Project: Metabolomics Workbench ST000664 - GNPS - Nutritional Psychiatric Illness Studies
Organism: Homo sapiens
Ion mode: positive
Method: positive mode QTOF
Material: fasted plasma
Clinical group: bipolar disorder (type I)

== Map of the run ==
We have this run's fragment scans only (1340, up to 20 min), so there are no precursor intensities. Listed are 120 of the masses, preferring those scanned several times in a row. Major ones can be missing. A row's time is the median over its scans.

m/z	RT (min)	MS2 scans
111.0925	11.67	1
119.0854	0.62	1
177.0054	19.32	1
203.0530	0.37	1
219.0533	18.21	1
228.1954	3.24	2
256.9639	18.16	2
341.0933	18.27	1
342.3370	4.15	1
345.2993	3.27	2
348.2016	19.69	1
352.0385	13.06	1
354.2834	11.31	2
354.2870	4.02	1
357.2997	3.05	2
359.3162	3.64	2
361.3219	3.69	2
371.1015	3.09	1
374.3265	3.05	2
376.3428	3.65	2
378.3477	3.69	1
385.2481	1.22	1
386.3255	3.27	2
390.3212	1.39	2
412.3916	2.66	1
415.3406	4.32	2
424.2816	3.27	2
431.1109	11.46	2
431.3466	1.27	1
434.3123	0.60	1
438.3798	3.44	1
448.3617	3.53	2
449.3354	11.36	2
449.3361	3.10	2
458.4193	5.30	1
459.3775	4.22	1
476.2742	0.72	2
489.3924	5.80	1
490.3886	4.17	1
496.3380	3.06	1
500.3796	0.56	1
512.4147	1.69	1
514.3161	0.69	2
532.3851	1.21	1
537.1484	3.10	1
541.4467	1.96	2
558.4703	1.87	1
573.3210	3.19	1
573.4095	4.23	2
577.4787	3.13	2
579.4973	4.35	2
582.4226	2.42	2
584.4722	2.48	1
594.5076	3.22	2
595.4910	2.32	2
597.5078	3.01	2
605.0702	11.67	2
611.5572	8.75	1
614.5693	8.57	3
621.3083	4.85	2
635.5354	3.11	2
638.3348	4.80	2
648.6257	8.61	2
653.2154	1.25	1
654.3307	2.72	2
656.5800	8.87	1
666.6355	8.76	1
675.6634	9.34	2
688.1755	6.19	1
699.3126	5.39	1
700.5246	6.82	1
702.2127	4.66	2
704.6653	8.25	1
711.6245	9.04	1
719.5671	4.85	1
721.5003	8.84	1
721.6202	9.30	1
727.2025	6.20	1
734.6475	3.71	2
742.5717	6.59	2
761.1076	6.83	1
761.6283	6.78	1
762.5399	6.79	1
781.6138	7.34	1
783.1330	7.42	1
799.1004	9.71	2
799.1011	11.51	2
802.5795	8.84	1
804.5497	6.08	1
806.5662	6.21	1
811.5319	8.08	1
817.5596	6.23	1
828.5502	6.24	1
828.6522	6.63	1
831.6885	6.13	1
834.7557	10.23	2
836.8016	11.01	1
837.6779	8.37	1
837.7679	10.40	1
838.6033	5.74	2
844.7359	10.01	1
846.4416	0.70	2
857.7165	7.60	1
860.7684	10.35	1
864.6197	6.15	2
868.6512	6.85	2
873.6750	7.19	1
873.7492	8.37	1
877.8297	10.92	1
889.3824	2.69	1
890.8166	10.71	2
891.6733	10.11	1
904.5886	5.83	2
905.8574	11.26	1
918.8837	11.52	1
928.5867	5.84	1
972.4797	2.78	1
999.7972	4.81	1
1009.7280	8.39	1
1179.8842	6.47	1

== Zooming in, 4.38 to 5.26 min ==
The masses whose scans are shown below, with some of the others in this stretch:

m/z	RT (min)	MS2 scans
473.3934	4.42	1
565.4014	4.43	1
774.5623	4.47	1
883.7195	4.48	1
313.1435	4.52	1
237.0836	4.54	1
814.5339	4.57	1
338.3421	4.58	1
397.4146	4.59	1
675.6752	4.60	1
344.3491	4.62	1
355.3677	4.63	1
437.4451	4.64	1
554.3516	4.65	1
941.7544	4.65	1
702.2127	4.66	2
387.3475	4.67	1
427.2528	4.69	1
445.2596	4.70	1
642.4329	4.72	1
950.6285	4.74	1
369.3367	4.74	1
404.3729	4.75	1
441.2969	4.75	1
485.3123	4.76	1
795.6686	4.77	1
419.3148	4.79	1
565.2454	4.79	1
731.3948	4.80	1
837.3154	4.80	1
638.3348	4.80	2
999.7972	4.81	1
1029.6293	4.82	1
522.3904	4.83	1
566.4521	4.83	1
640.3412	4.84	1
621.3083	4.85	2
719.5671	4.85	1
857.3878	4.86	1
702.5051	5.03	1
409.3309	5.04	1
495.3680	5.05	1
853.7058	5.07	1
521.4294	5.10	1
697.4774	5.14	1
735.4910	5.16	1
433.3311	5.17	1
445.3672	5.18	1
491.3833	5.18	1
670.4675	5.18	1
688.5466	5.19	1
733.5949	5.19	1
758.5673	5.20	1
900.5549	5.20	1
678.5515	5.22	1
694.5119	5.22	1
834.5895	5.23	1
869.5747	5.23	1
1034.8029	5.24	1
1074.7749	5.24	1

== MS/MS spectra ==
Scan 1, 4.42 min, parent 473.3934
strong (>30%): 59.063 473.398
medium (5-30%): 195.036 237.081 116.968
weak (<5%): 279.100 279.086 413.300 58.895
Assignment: Tentative composition C26H53N2O5+. This ion alone may not settle the call. Much of the strong signal is not assigned to this ion.

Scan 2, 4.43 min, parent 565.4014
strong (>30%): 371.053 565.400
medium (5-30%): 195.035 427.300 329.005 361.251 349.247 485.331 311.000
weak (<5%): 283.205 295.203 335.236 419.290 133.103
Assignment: Tentative composition C40H53O2+. Much of the strong signal is not assigned to this ion.

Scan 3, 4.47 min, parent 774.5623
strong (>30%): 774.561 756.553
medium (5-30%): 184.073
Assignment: Precursor loses H2O to 756.553. Assigned ions: 756.553 C42H79NO8P+, 184.073 C5H15NO4P+. Likely the lipid PC 34:2;O (C42H80NO9P, [M+H]+).

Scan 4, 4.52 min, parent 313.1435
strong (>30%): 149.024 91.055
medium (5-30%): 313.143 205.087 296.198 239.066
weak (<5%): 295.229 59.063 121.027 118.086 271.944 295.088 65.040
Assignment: Likely Benzyl butyl phthalate, CCCCOC(=O)c1ccccc1C(=O)OCc1ccccc1 or a close isomer (C19H20O4, [M+H]+). Class: Benzene and substituted derivatives. This scan alone may not settle the call.

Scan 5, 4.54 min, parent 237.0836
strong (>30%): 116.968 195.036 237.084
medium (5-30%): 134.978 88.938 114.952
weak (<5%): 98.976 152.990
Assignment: Likely inorganic or metal-containing ion.

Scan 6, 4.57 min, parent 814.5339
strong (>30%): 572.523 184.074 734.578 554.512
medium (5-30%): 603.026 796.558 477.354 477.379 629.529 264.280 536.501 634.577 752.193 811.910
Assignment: Fragment formulas: 734.578 C47H76NO5+, 554.512 C34H68NO4+, 184.074 C5H15NO4P+. Precursor ion composition C47H77NO8P+; no structure assigned.

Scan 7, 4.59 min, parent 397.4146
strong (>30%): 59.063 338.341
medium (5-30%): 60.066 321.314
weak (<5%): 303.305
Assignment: Precursor loses C3H9N to 338.341. C25H53N2O+; most likely C25H53N2O as [M]+. No structure assigned. Much of the strong signal is not assigned to this ion.

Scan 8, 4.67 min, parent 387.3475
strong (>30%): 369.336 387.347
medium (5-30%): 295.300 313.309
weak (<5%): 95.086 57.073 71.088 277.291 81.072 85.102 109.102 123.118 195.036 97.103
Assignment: Likely the lipid MG 20:0 (C23H46O4, [M+H]+).

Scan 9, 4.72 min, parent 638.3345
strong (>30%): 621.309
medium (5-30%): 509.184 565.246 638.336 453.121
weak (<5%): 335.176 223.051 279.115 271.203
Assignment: Precursor loses NH3 to 621.309. Peaks explained: 621.309 C33H51O7P2+, 565.246 C29H43O7P2+, 509.184 C25H35O7P2+, 453.121 C21H27O7P2+. Tentative composition C33H54NO7P2+.
Chance of each structure for C33H50O7P2 [M+NH4]+: CC(C)(C)c1ccc(OP2OCC3(CO2)COP(=O)(Oc2ccc(C(C)(C)C)cc2C(C)(C)C)OC3)c(C(C)(C)C)c1, p=39%; none of these, p=61%

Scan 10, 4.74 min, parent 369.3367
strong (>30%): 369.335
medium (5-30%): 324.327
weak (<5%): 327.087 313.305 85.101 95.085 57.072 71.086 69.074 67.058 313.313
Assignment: Small ions: 85.101 C6H13+, 71.086 C5H11+.

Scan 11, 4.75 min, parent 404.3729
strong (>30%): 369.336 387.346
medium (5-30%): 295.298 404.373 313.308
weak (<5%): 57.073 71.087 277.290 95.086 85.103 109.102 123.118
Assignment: Appears at about the same time as scan 8, and the two masses fit one molecule, C23H46O4, as [M+H]+ there and [M+NH4]+ here. Precursor loses H2O + NH3 to 369.336. A weak lead: MG 20:0, C23H46O4, [M+NH4]+.

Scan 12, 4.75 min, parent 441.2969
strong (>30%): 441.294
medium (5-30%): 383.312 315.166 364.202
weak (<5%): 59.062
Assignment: Tentative composition C26H42NaO4+. This ion alone may not settle the call.

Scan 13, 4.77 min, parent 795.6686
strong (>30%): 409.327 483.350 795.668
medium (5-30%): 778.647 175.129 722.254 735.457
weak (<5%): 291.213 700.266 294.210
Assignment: Tentative composition C46H92NaO8+.

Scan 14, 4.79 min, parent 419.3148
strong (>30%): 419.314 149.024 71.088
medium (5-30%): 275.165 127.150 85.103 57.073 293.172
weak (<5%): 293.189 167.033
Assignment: C26H43O4+; most likely C26H42O4 as [M+H]+. No structure assigned. Class: Benzene and substituted derivatives. This scan alone may not settle the call.
Chance of each structure for C26H42O4 [M+H]+: Diisononyl phthalate, CC(C)CCCCCCOC(=O)c1ccccc1C(=O)OCCCCCCC(C)C, p=12%; Bis(3,5,5-trimethylhexyl) phthalate, CC(CCOC(=O)c1ccccc1C(=O)OCCC(C)CC(C)(C)C)CC(C)(C)C, p=11%; Dinonyl phthalate, CCCCCCCCCOC(=O)c1ccccc1C(=O)OCCCCCCCCC, p=7%; dinonyl benzene-1,4-dicarboxylate, CCCCCCCCCOC(=O)c1ccc(C(=O)OCCCCCCCCC)cc1, p=3%; none of these, p=67%

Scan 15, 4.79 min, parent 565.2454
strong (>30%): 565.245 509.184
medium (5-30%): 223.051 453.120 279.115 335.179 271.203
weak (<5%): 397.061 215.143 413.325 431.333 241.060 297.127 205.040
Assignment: Precursor loses C4H8 to 509.184. Assigned product ions: 509.184 C25H35O7P2+, 453.120 C21H27O7P2+, 397.061 C17H19O7P2+, 215.143 C15H19O+. Tentative composition C29H43O7P2+.

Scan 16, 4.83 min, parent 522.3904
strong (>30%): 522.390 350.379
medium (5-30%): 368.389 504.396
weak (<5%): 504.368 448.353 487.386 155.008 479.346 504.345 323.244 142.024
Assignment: A weak lead: LPE O-22:1, C27H56NO6P, [M+H]+.

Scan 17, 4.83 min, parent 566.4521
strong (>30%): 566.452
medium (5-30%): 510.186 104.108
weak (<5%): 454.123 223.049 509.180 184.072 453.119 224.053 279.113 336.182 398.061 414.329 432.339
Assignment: Tentative composition C30H65NO6P+.

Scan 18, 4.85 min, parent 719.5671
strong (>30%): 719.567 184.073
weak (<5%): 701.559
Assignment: Precursor loses H2O to 701.559. C39H80N2O7P+; most likely C39H79N2O7P as [M+H]+. No structure assigned.

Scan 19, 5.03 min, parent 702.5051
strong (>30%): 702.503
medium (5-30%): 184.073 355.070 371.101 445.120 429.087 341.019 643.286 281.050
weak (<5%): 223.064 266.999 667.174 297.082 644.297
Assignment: Fragments are those of a phosphatidylcholine. Mass fits PC 30:2, C38H72NO8P, as [M+H]+.

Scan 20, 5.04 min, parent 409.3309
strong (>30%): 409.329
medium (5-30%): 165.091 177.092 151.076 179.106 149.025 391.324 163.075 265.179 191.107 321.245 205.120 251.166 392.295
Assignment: Precursor loses H2O to 391.324. Tentative composition C25H45O4+. This scan alone may not settle the call.

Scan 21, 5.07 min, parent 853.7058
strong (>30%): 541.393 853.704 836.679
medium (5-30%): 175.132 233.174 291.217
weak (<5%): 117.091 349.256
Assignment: Tentative composition C58H93O4+. This ion alone may not settle the call.

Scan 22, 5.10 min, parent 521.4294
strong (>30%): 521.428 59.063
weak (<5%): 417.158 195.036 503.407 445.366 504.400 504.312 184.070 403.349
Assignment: Tentative composition C31H57N2O4+. This ion alone may not settle the call.

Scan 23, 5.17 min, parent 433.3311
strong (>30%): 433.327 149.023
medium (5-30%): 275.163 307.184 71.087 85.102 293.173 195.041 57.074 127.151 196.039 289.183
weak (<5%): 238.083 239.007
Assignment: Small ions: 85.102 C6H13+. Ranked ion formulas (unconfirmed): C27H45O4+, score 0.47. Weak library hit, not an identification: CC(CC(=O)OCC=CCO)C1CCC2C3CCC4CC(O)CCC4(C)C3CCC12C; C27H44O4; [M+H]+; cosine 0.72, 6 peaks.

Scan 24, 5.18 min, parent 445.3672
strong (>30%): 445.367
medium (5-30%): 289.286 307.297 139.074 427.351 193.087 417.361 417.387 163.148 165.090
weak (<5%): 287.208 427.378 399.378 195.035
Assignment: The ion is C29H49O3+. This scan alone may not settle the call.

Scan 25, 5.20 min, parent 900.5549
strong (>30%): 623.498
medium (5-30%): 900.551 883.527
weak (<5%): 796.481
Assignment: phosphatidylinositol; PI 38:6; C47H79O13P; [M+NH4]+.

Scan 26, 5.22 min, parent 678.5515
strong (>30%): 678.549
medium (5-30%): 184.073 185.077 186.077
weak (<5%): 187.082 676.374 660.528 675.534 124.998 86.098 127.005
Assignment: Ranked ion formulas (unconfirmed): C36H77N3O6P+, score 0.26.

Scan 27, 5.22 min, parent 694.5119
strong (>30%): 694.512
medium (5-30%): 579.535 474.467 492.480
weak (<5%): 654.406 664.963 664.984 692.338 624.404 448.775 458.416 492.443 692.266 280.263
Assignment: Ranked ion formulas (unconfirmed): C40H73NO6P+, score 0.20.

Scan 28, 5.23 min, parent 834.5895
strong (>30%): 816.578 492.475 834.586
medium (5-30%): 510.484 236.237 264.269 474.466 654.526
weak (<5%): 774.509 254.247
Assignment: Assigned product ions: 816.578 C44H82NO12+, 492.475 C32H62NO2+, 236.237 C16H30N+. C44H84NO13+ fits the precursor's mass; [M+H]+ of C44H83NO13. Structure not assigned.

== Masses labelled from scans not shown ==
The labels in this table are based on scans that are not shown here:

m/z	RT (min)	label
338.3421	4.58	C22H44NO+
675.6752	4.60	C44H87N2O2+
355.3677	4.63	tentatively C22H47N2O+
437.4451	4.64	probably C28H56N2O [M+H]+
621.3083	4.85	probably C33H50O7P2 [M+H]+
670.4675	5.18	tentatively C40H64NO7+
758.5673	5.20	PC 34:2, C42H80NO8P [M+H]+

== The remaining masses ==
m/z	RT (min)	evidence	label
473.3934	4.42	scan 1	tentatively C26H53N2O5+ (the spectrum may be mixed)
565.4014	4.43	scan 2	tentatively C40H53O2+ (the spectrum may be mixed)
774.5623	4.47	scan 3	likely PC 34:2;O, C42H80NO9P [M+H]+
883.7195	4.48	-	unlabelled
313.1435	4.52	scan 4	likely Benzyl butyl phthalate or an isomer, C19H20O4 [M+H]+, usually a lab contaminant
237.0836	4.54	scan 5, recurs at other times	probably an inorganic or metal-containing ion (perhaps background, or a peak's tail)
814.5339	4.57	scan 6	C47H77NO8P+
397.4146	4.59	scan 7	probably C25H53N2O [M]+ (the spectrum may be mixed)
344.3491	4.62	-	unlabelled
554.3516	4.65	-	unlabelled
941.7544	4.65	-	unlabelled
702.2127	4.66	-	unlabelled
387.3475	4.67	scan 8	likely MG 20:0, C23H46O4 [M+H]+
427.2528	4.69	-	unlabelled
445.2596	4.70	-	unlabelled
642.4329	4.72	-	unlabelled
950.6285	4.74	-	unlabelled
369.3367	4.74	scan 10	unlabelled
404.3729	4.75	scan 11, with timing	probably [M+NH4]+ of the molecule that gives 387.3475 (likely MG 20:0)
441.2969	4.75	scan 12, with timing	probably [M+Na]+ of the molecule that gives 419.3148 (C26H42O4)
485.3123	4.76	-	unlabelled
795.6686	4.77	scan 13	tentatively C46H92NaO8+
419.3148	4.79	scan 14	probably C26H42O4 [M+H]+
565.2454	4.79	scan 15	tentatively C29H43O7P2+
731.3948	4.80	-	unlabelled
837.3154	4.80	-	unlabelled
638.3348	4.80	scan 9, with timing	probably [M+NH4]+ of the molecule that gives 621.3083 (C33H50O7P2)
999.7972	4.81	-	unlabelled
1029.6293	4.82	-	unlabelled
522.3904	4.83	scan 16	tentatively LPE O-22:1, C27H56NO6P [M+H]+
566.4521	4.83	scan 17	tentatively C30H65NO6P+
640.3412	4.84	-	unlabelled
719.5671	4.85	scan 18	probably C39H79N2O7P [M+H]+
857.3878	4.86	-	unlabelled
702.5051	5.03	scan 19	PC 30:2, C38H72NO8P [M+H]+
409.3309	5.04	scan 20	tentatively C25H45O4+
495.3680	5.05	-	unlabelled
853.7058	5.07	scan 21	tentatively C58H93O4+
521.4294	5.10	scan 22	tentatively C31H57N2O4+
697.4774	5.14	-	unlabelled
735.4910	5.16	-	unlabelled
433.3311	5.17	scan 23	unlabelled
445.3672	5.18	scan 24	probably C29H49O3+
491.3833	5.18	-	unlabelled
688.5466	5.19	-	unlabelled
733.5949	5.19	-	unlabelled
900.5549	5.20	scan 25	PI 38:6, C47H79O13P [M+NH4]+
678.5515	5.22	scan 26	unlabelled
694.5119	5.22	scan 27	unlabelled
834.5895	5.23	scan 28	probably C44H83NO13 [M+H]+
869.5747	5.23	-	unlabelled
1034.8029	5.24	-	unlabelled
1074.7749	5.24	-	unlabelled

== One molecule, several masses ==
- At 4.67 min, 2 masses probably come from one molecule, likely MG 20:0 (C23H46O4): 387.3475 [M+H]+ and 404.3729 [M+NH4]+.
- At 4.79 min, 2 masses probably come from one molecule, C26H42O4: 419.3148 [M+H]+ and 441.2969 [M+Na]+.
- At 4.85 min, 2 masses probably come from one molecule, C33H50O7P2: 621.3083 [M+H]+ and 638.3348 [M+NH4]+.